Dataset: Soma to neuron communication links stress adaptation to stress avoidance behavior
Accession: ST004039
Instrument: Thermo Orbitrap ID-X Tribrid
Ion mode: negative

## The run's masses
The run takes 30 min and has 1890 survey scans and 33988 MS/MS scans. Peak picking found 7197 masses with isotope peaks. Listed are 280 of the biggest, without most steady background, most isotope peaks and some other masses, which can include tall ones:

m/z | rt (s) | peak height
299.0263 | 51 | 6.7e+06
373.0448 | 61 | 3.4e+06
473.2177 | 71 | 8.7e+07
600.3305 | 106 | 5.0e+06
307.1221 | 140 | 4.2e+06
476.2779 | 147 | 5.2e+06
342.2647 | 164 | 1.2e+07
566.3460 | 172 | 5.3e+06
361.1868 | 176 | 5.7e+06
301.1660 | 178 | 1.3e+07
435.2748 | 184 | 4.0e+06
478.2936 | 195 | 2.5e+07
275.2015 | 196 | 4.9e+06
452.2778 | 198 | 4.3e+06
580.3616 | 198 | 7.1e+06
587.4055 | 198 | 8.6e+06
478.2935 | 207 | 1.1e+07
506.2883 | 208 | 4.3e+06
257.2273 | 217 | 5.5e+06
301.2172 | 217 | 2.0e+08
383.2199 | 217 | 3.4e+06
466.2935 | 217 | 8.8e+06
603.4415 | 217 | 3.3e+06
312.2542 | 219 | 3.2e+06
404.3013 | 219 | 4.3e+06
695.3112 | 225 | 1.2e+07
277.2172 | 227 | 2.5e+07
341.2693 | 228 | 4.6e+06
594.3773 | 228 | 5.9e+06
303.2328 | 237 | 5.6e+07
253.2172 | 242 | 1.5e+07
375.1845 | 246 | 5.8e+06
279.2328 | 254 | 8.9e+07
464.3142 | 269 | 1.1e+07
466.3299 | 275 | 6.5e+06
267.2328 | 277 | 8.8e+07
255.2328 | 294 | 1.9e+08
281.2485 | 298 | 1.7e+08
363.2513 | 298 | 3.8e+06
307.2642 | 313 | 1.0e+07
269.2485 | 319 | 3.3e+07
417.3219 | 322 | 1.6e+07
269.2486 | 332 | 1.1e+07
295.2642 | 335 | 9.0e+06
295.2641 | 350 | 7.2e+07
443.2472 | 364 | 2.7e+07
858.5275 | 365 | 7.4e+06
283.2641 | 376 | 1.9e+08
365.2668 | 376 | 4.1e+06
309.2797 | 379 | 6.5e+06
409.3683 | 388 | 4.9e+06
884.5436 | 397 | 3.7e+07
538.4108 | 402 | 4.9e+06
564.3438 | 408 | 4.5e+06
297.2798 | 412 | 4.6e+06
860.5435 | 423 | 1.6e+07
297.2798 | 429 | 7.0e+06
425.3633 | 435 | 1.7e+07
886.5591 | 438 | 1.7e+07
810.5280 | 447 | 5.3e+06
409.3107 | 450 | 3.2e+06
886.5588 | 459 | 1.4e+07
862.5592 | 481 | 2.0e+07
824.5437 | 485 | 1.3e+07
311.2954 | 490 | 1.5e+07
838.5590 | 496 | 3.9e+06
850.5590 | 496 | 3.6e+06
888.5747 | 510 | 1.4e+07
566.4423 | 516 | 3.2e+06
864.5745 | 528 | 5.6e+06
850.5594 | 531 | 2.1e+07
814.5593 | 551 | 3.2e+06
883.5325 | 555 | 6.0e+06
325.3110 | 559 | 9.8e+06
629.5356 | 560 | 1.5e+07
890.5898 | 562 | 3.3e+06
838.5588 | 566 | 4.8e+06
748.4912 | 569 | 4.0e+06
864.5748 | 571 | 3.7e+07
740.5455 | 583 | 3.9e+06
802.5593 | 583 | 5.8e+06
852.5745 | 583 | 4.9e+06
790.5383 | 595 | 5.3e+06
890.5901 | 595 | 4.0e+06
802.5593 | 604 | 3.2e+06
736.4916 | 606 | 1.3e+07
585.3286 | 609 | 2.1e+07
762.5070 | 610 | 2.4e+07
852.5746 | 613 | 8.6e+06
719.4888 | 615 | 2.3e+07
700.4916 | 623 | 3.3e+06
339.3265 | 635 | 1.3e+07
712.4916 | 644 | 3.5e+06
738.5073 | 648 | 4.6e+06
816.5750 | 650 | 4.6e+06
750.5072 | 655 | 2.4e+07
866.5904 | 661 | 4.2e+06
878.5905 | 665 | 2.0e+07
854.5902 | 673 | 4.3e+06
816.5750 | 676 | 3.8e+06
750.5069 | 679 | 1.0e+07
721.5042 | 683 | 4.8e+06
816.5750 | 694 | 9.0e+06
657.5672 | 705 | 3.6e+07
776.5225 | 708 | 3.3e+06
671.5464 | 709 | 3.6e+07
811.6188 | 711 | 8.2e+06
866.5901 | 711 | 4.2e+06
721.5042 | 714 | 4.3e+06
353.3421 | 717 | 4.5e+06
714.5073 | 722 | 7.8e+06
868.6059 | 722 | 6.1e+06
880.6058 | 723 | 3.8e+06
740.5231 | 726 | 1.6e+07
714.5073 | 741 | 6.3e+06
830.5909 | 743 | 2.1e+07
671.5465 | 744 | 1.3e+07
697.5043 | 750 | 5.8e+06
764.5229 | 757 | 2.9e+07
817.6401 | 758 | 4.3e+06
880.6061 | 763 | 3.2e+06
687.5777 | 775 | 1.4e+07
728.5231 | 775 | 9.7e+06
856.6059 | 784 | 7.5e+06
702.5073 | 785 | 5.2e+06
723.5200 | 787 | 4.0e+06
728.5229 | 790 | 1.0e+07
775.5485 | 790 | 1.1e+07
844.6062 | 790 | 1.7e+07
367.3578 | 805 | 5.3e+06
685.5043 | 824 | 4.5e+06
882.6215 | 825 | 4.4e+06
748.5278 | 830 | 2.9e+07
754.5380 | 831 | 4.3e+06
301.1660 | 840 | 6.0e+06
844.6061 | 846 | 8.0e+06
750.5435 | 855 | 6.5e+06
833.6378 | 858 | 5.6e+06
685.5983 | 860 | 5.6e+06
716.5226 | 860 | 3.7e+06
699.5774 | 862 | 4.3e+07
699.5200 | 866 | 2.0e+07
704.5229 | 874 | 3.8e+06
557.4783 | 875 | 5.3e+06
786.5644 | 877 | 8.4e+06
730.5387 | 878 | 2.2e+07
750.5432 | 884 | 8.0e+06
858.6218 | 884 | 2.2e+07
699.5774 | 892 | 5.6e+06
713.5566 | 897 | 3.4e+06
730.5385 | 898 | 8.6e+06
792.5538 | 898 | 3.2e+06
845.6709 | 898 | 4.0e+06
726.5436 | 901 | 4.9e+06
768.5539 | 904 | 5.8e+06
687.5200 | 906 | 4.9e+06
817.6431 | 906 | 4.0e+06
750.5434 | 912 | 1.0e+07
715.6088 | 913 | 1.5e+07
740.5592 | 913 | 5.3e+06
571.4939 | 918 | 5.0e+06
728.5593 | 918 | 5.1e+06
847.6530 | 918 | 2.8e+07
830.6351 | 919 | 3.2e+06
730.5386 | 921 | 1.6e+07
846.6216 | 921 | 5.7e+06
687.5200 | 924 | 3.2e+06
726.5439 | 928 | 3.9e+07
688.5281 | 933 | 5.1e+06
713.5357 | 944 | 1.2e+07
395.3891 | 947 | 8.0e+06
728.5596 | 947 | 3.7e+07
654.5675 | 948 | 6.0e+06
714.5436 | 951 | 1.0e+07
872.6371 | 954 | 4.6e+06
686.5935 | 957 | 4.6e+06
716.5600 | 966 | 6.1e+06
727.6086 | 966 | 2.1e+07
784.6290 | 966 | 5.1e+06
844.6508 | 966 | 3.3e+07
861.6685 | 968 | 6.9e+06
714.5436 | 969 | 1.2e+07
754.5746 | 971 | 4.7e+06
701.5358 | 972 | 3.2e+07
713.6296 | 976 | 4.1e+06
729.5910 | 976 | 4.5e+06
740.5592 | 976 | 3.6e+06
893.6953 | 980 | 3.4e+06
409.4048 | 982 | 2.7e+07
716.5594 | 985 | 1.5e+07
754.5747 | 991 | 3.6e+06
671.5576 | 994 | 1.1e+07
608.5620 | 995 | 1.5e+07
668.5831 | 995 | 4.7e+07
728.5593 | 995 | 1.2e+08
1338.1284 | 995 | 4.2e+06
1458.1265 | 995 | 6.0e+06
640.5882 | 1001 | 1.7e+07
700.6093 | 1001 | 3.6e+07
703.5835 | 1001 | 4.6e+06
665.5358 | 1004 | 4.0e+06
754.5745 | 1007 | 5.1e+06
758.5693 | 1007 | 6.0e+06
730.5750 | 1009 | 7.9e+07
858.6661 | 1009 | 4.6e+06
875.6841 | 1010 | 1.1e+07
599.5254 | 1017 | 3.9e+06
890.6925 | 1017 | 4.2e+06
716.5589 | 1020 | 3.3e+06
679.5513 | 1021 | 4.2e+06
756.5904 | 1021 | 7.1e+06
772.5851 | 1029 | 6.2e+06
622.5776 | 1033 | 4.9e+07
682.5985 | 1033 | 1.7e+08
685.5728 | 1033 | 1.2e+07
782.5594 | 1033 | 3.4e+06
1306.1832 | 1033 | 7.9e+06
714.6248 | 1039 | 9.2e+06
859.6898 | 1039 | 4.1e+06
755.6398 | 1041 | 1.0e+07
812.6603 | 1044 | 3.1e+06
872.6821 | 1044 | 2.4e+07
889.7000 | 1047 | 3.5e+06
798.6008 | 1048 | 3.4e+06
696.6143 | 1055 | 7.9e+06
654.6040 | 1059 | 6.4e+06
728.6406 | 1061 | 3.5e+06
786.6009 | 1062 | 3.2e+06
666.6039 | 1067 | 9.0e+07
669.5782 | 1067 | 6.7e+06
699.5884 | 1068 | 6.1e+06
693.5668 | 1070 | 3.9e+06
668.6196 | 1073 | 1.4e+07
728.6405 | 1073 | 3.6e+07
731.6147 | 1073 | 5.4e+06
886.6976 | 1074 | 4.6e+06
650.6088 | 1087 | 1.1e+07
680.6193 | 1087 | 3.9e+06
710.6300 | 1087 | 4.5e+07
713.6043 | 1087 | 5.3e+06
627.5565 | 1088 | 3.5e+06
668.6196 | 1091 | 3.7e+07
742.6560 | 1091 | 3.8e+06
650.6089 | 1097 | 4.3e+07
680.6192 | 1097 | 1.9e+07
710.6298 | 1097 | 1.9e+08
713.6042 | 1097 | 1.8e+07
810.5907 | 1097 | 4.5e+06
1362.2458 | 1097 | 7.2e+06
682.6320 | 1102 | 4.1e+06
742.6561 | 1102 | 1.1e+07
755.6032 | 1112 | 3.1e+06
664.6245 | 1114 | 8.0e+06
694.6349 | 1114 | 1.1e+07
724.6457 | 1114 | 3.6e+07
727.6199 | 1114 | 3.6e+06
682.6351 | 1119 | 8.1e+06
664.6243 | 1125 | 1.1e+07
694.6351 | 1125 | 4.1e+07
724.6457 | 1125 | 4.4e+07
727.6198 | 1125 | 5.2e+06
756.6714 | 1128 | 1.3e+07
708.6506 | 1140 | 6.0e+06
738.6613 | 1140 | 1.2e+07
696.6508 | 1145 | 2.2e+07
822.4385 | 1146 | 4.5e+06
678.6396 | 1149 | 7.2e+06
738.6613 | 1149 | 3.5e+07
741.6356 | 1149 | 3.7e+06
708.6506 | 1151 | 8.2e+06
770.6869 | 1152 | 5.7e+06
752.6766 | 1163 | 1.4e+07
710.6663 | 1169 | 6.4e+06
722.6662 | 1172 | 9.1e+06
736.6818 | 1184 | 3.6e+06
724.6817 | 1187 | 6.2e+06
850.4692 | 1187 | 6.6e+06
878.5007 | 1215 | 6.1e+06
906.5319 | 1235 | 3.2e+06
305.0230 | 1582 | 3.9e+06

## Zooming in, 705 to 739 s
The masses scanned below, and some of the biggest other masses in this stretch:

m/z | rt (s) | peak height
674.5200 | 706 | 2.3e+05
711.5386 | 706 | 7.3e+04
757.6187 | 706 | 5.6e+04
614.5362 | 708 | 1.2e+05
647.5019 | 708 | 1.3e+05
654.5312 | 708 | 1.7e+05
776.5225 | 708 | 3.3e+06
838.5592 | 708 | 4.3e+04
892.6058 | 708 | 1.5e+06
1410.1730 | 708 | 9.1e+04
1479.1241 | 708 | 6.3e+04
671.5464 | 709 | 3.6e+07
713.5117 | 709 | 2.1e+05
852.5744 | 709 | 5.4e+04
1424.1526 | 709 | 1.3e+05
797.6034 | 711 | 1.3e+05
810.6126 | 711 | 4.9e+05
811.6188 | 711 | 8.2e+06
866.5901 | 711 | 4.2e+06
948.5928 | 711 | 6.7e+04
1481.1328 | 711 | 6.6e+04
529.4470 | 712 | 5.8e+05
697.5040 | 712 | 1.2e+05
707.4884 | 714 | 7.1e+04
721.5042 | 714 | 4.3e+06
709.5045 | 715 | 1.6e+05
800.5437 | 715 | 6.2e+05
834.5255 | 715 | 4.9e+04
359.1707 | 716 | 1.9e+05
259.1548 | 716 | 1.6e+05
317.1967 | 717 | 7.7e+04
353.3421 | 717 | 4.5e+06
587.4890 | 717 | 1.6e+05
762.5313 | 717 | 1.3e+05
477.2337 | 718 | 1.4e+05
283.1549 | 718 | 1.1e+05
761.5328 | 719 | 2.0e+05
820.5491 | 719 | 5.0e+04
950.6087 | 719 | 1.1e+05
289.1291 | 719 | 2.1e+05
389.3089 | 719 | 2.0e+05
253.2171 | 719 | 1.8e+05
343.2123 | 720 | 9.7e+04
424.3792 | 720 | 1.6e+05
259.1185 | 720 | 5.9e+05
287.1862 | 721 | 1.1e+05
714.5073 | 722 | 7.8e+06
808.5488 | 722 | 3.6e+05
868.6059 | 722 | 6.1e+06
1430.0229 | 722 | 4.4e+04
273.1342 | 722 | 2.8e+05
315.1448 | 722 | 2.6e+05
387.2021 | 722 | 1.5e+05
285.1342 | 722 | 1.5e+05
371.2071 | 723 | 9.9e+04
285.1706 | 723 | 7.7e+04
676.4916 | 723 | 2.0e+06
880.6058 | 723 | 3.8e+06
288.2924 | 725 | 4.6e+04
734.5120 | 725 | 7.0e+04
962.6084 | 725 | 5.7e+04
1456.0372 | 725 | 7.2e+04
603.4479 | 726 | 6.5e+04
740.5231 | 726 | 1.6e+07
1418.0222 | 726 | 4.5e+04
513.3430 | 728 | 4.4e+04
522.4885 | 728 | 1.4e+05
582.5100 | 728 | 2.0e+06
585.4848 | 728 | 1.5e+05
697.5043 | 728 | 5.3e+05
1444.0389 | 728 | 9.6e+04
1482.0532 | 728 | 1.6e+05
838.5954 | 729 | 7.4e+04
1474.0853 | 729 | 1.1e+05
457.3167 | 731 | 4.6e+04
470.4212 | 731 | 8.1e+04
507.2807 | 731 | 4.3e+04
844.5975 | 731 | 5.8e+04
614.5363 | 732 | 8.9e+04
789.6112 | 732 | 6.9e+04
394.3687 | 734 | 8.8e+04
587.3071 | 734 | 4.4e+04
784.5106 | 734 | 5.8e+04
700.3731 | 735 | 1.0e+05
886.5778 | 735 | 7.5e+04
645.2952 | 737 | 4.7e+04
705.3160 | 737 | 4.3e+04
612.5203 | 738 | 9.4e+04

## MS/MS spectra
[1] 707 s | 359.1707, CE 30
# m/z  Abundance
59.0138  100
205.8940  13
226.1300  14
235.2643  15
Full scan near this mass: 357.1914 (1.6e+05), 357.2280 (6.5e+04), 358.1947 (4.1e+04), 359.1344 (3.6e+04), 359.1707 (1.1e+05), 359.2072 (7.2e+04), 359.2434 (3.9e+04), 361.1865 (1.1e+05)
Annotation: Best ion formula, uncertain: C17H27O8-. (p = 0.86) The spectrum may be mixed.
Assigned peaks:
m/z 59.0138 C2H3O2-

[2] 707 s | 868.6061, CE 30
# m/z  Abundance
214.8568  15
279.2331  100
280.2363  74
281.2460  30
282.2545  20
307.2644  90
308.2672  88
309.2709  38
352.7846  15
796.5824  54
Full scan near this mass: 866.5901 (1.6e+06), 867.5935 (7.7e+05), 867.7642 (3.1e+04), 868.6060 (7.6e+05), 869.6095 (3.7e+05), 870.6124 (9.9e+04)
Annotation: C48H87NO10P-; most likely C47H86NO8P as [M+HCOO]-. No structure assigned.

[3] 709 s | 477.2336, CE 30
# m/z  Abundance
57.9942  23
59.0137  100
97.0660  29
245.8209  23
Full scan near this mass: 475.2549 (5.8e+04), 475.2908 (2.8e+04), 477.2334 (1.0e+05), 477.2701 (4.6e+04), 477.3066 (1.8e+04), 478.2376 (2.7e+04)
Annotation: Best ion formula, uncertain: C22H37O11-. (p = 0.79).
Assigned peaks:
m/z 59.0137 C2H3O2-
m/z 97.0660 C6H9O-

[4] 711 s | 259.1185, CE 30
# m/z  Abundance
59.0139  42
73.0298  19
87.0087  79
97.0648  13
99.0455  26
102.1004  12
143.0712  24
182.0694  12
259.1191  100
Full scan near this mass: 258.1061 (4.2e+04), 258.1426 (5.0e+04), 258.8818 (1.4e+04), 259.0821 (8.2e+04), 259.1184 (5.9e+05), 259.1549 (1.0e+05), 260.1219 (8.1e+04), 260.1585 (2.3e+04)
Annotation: Ion formula C12H19O6-; adduct and structure open. (p = 1.00).
Assigned peaks:
m/z 59.0139 C2H3O2-
m/z 73.0298 C3H5O2-
m/z 87.0087 C3H3O3-
m/z 99.0455 C5H7O2-
m/z 143.0712 C7H11O3-
m/z 259.1191 precursor

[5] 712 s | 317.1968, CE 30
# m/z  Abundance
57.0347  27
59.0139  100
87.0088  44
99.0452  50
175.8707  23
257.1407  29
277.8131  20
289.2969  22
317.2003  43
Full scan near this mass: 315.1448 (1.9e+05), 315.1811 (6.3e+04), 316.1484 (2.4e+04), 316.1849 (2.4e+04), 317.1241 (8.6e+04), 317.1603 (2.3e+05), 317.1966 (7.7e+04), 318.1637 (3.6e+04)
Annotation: Ion formula C16H29O6-; adduct and structure open. (p = 0.98).
Assigned peaks:
m/z 57.0347 C3H5O-
m/z 59.0139 C2H3O2-
m/z 87.0088 C3H3O3-
m/z 99.0452 C5H7O2-
m/z 317.2003 precursor

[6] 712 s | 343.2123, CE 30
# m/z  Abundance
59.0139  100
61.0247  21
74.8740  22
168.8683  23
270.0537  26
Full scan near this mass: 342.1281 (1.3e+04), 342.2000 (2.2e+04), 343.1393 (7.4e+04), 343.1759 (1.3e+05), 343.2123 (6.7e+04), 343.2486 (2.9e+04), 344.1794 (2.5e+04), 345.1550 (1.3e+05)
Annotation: Ion formula C18H31O6-; adduct and structure open. (p = 0.91).
Assigned peaks:
m/z 59.0139 C2H3O2-

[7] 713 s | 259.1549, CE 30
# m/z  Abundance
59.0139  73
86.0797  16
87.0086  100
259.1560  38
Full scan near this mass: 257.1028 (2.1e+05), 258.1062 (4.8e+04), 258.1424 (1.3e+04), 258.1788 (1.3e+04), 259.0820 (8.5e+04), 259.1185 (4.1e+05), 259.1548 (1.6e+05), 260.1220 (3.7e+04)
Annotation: Ion formula C13H23O5-; adduct and structure open. (p = 0.96).
Assigned peaks:
m/z 59.0139 C2H3O2-
m/z 87.0086 C3H3O3-
m/z 259.1560 precursor

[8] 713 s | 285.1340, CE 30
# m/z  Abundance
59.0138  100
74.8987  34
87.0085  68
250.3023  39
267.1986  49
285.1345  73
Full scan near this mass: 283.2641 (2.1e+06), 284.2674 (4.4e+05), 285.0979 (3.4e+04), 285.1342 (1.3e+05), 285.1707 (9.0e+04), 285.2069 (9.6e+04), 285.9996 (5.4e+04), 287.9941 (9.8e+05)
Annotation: Ion formula C14H21O6-; adduct and structure open. (p = 0.97).
Assigned peaks:
m/z 59.0138 C2H3O2-
m/z 87.0085 C3H3O3-
m/z 285.1345 precursor

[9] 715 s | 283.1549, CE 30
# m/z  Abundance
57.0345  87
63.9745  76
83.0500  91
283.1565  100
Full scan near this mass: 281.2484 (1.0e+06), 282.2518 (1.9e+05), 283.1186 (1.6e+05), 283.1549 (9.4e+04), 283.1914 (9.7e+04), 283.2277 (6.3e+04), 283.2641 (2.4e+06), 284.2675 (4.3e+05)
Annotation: Ion formula C15H23O5-; adduct and structure open. (p = 0.92).
Assigned peaks:
m/z 57.0345 C3H5O-
m/z 83.0500 C5H7O-
m/z 283.1565 precursor

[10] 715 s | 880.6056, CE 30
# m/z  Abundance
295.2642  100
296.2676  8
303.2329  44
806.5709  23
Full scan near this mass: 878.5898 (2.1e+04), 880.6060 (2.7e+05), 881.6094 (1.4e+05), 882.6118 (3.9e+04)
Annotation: Fragments are those of a phosphatidylcholine. Mass fits PC 19:1_20:4, C47H84NO8P, as [M+CH3COO]-.
Assigned peaks:
m/z 295.2642 C19H35O2-
m/z 303.2329 C20H31O2-
m/z 806.5709 C46H81NO8P-

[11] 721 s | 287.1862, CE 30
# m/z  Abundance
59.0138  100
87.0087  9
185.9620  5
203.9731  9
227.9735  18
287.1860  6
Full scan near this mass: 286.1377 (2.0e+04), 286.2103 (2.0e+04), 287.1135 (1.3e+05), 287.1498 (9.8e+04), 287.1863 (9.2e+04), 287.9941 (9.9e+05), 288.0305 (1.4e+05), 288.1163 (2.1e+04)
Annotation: Ion formula C15H27O5-; adduct and structure open. This ion alone may not settle the call. (p = 0.94).
Assigned peaks:
m/z 59.0138 C2H3O2-
m/z 87.0087 C3H3O3-
m/z 287.1860 precursor

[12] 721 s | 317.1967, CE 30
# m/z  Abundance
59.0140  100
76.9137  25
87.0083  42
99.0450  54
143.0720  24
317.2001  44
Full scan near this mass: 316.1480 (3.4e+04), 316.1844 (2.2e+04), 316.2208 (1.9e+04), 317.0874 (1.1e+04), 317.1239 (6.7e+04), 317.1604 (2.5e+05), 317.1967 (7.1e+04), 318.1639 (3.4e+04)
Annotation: Ion formula C16H29O6-; adduct and structure open. (p = 0.98).
Assigned peaks:
m/z 59.0140 C2H3O2-
m/z 87.0083 C3H3O3-
m/z 99.0450 C5H7O2-
m/z 143.0720 C7H11O3-
m/z 317.2001 precursor

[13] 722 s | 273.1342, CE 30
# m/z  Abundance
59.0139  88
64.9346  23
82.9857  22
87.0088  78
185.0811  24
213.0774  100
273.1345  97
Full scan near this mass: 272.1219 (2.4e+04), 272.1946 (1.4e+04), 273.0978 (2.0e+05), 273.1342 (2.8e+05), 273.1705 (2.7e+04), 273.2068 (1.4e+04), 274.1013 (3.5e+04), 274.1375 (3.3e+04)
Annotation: Ion formula C13H21O6-; adduct and structure open. (p = 1.00).
Assigned peaks:
m/z 59.0139 C2H3O2-
m/z 87.0088 C3H3O3-
m/z 185.0811 C9H13O4-
m/z 213.0774 C10H13O5-
m/z 273.1345 precursor

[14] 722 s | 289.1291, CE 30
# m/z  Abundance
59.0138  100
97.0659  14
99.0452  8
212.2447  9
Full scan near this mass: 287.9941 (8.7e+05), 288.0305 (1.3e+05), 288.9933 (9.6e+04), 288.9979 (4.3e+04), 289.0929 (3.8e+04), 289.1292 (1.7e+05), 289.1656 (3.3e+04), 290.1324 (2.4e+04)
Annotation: Ion formula C13H21O7-; adduct and structure open. (p = 0.97).
Assigned peaks:
m/z 59.0138 C2H3O2-
m/z 97.0659 C6H9O-
m/z 99.0452 C5H7O2-

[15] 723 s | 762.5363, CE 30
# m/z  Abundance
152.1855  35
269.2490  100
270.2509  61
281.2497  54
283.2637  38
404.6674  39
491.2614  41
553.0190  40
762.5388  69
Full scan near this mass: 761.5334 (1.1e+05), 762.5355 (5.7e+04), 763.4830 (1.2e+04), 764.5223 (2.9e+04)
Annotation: Ion formula C41H78O10P-; adduct and structure open. The selected precursor is its M+1 isotope peak.

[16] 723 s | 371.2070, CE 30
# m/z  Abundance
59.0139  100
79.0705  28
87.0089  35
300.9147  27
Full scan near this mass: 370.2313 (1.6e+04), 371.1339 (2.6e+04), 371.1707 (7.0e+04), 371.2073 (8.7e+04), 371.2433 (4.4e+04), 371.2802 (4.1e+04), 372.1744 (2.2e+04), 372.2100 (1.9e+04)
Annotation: Ion formula C19H31O7-; adduct and structure open. (p = 0.97).
Assigned peaks:
m/z 59.0139 C2H3O2-
m/z 87.0089 C3H3O3-

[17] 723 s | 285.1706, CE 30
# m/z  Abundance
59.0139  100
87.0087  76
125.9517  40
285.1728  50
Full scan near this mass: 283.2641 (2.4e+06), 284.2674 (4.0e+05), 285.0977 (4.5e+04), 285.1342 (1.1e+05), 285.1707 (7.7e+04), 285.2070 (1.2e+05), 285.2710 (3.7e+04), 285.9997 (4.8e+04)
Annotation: Ion formula C15H25O5-; adduct and structure open. (p = 0.91).
Assigned peaks:
m/z 59.0139 C2H3O2-
m/z 87.0087 C3H3O3-
m/z 285.1728 precursor

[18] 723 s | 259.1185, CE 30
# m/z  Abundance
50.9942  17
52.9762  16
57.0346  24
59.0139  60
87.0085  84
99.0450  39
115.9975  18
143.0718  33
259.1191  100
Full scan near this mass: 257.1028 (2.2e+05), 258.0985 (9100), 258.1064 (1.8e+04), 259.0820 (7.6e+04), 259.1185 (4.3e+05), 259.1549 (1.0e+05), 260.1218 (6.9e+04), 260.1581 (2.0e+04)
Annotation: Ion formula C12H19O6-; adduct and structure open. (p = 1.00).
Assigned peaks:
m/z 57.0346 C3H5O-
m/z 59.0139 C2H3O2-
m/z 87.0085 C3H3O3-
m/z 99.0450 C5H7O2-
m/z 143.0718 C7H11O3-
m/z 259.1191 precursor

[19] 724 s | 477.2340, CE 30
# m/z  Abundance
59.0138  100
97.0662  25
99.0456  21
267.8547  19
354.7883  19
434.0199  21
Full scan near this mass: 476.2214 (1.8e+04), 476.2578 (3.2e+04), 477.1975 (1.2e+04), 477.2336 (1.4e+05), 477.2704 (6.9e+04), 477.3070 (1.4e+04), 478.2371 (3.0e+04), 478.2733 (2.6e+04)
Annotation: Ion formula C22H37O11-; adduct and structure open. (p = 0.96).
Assigned peaks:
m/z 59.0138 C2H3O2-
m/z 97.0662 C6H9O-
m/z 99.0456 C5H7O2-

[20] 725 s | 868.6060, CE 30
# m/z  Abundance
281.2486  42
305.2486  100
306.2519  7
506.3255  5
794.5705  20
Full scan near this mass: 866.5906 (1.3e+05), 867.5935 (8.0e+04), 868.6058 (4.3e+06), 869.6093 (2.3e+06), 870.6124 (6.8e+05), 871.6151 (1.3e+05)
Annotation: [M+CH3COO]- of PC 18:1_20:3, C46H84NO8P (rule-based lipid annotation).
Assigned peaks:
m/z 281.2486 C18H33O2-
m/z 305.2486 C20H33O2-
m/z 506.3255 C25H49NO7P-
m/z 794.5705 C45H81NO8P-

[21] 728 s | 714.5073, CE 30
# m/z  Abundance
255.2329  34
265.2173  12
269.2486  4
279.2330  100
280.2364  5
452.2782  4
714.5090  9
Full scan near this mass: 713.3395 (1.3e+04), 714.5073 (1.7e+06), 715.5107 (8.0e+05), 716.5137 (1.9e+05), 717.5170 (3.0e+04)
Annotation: [M-H]- of PE 16:0_18:2, C39H74NO8P (rule-based lipid annotation).
Assigned peaks:
m/z 255.2329 C16H31O2-
m/z 265.2173 C17H29O2-
m/z 269.2486 C17H33O2-
m/z 279.2330 C18H31O2-
m/z 452.2782 C21H43NO7P-
m/z 714.5090 precursor

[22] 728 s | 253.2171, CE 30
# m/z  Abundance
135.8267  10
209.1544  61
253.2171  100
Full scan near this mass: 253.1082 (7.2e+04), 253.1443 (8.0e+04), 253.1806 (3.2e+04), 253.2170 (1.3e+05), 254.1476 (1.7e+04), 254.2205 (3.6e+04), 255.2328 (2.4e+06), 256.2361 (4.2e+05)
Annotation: C16H29O2-; most likely C16H30O2 as [M-H]-. No structure assigned. This scan alone may not settle the call. (p = 0.75) The spectrum may be mixed.
Assigned peaks:
m/z 209.1544 C13H21O2-
m/z 253.2171 precursor

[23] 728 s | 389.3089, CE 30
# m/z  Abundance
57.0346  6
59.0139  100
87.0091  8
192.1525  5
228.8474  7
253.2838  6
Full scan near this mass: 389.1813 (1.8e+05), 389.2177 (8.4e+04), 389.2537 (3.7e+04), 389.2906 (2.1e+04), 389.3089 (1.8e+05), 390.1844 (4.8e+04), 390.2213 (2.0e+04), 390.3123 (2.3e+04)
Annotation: Candidate ion formulas, none certain: C22H45O3S-, score 0.31. The spectrum may be mixed.

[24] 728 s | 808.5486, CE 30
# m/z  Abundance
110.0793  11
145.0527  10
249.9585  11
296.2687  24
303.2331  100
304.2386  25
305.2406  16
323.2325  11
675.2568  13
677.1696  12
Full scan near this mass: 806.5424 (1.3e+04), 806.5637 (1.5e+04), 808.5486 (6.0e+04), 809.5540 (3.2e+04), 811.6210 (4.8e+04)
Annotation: C45H79NO9P-; most likely C45H80NO9P as [M-H]-. No structure assigned. (p = 0.74). Class: Glycerophospholipids. This scan alone may not settle the call.
Assigned peaks:
m/z 303.2331 C20H31O2-

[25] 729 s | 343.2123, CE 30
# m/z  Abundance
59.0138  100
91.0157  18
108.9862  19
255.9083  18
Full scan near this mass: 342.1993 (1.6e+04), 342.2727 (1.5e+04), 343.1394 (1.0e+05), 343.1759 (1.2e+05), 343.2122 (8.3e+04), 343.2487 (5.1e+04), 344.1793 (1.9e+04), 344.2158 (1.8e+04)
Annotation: Ion formula C18H31O6-; adduct and structure open. (p = 0.90).
Assigned peaks:
m/z 59.0138 C2H3O2-

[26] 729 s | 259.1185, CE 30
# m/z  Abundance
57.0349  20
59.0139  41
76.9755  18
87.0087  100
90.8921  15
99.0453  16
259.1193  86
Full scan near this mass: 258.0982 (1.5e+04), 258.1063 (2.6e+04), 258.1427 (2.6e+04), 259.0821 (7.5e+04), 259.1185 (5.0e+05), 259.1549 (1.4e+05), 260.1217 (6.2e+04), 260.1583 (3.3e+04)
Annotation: Ion formula C12H19O6-; adduct and structure open. (p = 1.00).
Assigned peaks:
m/z 57.0349 C3H5O-
m/z 59.0139 C2H3O2-
m/z 87.0087 C3H3O3-
m/z 99.0453 C5H7O2-
m/z 259.1193 precursor

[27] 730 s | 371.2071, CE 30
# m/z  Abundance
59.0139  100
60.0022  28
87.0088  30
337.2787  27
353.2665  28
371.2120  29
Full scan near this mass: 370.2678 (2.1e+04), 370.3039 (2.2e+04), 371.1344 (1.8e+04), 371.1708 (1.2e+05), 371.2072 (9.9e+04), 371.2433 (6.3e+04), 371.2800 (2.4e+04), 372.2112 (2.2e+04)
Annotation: Ion formula C19H31O7-; adduct and structure open. This scan alone may not settle the call. (p = 0.92) The spectrum may be mixed.
Assigned peaks:
m/z 59.0139 C2H3O2-
m/z 87.0088 C3H3O3-

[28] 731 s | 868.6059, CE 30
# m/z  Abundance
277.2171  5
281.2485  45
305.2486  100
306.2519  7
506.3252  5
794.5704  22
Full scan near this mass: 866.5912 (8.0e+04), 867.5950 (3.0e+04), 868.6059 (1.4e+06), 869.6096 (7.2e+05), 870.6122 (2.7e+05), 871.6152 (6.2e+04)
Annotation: Fragments are those of a phosphatidylcholine. Mass fits PC 18:1_20:3, C46H84NO8P, as [M+CH3COO]-.
Assigned peaks:
m/z 277.2171 C18H29O2-
m/z 281.2485 C18H33O2-
m/z 305.2486 C20H33O2-
m/z 506.3252 C25H49NO7P-
m/z 794.5704 C45H81NO8P-

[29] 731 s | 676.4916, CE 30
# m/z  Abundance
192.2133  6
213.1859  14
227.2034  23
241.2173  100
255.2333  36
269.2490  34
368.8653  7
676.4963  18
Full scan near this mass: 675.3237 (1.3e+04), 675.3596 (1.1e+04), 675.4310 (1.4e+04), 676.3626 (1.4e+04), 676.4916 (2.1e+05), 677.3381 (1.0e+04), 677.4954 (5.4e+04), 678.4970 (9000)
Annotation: C36H71NO8P-; most likely C36H72NO8P as [M-H]-. No structure assigned. (p = 0.98). Class: Glycerophospholipids.
Assigned peaks:
m/z 213.1859 C13H25O2-
m/z 241.2173 C15H29O2-
m/z 255.2333 C16H31O2-
m/z 269.2490 C17H33O2-
m/z 676.4963 precursor

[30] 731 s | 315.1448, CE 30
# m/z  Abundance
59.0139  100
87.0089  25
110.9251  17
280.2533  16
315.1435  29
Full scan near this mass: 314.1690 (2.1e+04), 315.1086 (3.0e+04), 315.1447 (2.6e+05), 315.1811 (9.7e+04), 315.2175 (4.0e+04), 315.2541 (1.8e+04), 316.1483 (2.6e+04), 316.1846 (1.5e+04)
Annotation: Best ion formula, uncertain: C15H23O7-. This scan alone may not settle the call. (p = 0.82).
Assigned peaks:
m/z 59.0139 C2H3O2-
m/z 87.0089 C3H3O3-
m/z 315.1435 precursor

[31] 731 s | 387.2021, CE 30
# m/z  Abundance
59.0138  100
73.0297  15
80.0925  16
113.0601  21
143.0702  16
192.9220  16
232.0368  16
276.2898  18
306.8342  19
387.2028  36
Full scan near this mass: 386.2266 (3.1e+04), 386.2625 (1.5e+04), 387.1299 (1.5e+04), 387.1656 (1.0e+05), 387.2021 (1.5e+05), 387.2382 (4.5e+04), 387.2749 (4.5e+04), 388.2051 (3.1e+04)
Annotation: Best ion formula, uncertain: C19H31O8-. (p = 0.74) The spectrum may be mixed.
Assigned peaks:
m/z 59.0138 C2H3O2-
m/z 73.0297 C3H5O2-
m/z 113.0601 C6H9O2-
m/z 387.2028 precursor

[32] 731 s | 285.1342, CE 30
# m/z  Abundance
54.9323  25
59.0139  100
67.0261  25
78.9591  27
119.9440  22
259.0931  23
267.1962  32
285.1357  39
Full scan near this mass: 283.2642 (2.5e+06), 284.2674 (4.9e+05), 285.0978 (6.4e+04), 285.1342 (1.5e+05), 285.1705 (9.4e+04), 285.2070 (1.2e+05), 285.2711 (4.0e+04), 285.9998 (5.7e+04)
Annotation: Best ion formula, uncertain: C14H21O6-. This scan alone may not settle the call. The spectrum may be mixed.

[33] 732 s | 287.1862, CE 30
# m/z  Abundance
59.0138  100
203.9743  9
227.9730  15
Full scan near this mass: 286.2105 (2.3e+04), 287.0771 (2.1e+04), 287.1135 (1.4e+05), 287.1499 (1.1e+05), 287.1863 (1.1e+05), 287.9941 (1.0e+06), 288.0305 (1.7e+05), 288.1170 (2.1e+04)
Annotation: Best ion formula, uncertain: C15H27O5-. This ion alone may not settle the call. (p = 0.76) The spectrum may be mixed.
Assigned peaks:
m/z 59.0138 C2H3O2-

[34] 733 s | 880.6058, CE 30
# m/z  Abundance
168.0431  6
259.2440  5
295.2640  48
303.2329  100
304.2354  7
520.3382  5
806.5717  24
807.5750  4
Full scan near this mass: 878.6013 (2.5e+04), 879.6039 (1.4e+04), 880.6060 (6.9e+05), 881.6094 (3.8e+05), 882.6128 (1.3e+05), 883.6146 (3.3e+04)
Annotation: The fragments point to phosphatidylcholine: PC 19:1_20:4, C47H84NO8P, [M+CH3COO]-.
Assigned peaks:
m/z 168.0431 C4H11NO4P-
m/z 259.2440 C19H31-
m/z 295.2640 C19H35O2-
m/z 303.2329 C20H31O2-
m/z 806.5717 C46H81NO8P-

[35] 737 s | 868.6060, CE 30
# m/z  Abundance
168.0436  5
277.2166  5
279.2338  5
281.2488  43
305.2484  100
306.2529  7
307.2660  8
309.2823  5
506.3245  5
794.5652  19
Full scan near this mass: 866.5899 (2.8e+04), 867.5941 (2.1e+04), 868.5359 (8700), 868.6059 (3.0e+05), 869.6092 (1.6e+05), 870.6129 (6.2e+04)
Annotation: C48H87NO10P-; most likely C46H84NO8P as [M+CH3COO]-. No structure assigned. (p = 0.98). Class: Glycerophospholipids.
Assigned peaks:
m/z 168.0436 C4H11NO4P-
m/z 277.2166 C18H29O2-
m/z 279.2338 C18H31O2-
m/z 281.2488 C18H33O2-
m/z 305.2484 C20H33O2-
m/z 506.3245 C25H49NO7P-

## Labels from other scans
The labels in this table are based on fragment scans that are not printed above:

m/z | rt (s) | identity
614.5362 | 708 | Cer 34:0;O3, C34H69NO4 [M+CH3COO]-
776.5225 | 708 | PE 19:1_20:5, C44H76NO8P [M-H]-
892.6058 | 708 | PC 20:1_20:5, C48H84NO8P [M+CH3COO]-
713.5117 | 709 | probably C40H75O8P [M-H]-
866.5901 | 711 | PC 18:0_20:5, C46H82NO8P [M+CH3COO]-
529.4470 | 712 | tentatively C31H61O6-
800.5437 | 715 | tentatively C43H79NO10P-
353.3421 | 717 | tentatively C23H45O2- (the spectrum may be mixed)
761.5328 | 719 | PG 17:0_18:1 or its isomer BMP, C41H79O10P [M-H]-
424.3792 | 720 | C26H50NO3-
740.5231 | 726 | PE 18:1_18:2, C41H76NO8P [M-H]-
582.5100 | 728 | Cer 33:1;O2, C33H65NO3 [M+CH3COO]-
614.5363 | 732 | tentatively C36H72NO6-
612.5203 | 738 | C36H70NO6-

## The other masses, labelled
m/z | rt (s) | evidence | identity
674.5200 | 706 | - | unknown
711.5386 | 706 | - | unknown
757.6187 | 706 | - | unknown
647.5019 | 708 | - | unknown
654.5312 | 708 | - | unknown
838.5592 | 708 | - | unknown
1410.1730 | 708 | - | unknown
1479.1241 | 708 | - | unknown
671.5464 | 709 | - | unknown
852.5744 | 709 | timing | probably [M+HCOO]- of the molecule that gives 866.5901 (PC 18:0_20:5)
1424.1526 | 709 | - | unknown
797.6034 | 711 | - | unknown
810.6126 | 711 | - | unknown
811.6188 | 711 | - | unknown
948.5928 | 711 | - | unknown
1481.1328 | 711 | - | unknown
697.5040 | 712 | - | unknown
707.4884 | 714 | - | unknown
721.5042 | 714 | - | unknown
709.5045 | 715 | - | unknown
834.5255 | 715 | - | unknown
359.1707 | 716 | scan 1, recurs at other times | tentatively C17H27O8- (the spectrum may be mixed) (perhaps background, or a peak's tail)
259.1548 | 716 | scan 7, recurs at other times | C13H23O5- (perhaps background, or a peak's tail)
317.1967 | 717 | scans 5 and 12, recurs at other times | C16H29O6- (perhaps background, or a peak's tail)
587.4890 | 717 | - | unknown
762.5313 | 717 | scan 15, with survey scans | probably an isotope peak of 761.5328
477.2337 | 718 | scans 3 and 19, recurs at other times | tentatively C22H37O11- (perhaps background, or a peak's tail)
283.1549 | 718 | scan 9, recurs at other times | C15H23O5- (perhaps background, or a peak's tail)
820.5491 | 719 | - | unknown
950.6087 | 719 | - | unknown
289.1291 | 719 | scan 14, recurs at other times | C13H21O7- (perhaps background, or a peak's tail)
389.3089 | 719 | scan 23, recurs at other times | unknown (perhaps background, or a peak's tail)
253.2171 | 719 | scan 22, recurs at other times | probably C16H30O2 [M-H]- (the spectrum may be mixed) (perhaps background, or a peak's tail)
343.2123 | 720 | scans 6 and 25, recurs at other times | C18H31O6- (perhaps background, or a peak's tail)
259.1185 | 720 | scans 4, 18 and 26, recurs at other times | C12H19O6- (perhaps background, or a peak's tail)
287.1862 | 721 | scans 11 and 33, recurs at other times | probably C15H27O5- (perhaps background, or a peak's tail)
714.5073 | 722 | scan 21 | PE 16:0_18:2, C39H74NO8P [M-H]-
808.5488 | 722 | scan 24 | probably C45H80NO9P [M-H]-
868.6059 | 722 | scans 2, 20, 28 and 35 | PC 18:1_20:3, C46H84NO8P [M+CH3COO]-
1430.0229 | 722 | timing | probably [2M-H]- of the molecule that gives 714.5073 (PE 16:0_18:2)
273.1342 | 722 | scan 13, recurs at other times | C13H21O6- (perhaps background, or a peak's tail)
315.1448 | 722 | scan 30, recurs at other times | tentatively C15H23O7- (perhaps background, or a peak's tail)
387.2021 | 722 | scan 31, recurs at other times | tentatively C19H31O8- (the spectrum may be mixed) (perhaps background, or a peak's tail)
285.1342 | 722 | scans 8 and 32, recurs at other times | C14H21O6- (perhaps background, or a peak's tail)
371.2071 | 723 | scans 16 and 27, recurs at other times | C19H31O7- (perhaps background, or a peak's tail)
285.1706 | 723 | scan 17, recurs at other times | C15H25O5- (perhaps background, or a peak's tail)
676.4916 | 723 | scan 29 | probably C36H72NO8P [M-H]-
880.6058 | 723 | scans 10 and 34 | PC 19:1_20:4, C47H84NO8P [M+CH3COO]-
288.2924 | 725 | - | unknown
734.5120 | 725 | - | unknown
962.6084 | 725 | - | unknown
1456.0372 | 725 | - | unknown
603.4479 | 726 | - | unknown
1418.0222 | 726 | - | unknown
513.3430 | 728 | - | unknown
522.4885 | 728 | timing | probably [M-H]- of the molecule that gives 582.5100 (Cer 33:1;O2)
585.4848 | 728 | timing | probably [M+NO3]- of the molecule that gives 582.5100 (Cer 33:1;O2)
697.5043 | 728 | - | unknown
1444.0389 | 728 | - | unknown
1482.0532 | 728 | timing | probably [2M-H]- of the molecule that gives 740.5231 (PE 18:1_18:2)
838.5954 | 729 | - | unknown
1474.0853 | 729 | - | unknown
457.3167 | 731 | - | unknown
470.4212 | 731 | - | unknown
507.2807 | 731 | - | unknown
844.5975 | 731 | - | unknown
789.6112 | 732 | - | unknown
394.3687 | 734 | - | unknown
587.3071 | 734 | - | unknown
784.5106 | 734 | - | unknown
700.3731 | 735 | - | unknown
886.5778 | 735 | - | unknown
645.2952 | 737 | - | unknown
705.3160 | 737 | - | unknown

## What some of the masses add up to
- At 711 s, 2 masses probably come from one molecule, PC 18:0_20:5 (C46H82NO8P): 866.5901 [M+CH3COO]- and 852.5744 [M+HCOO]-.
- At 722 s, 2 masses probably come from one molecule, PE 16:0_18:2 (C39H74NO8P): 714.5073 [M-H]- and 1430.0229 [2M-H]-.
- At 726 s, 2 masses probably come from one molecule, PE 18:1_18:2 (C41H76NO8P): 740.5231 [M-H]- and 1482.0532 [2M-H]-.
- At 728 s, 3 masses probably come from one molecule, Cer 33:1;O2 (C33H65NO3): 582.5100 [M+CH3COO]-, 522.4885 [M-H]- and 585.4848 [M+NO3]-.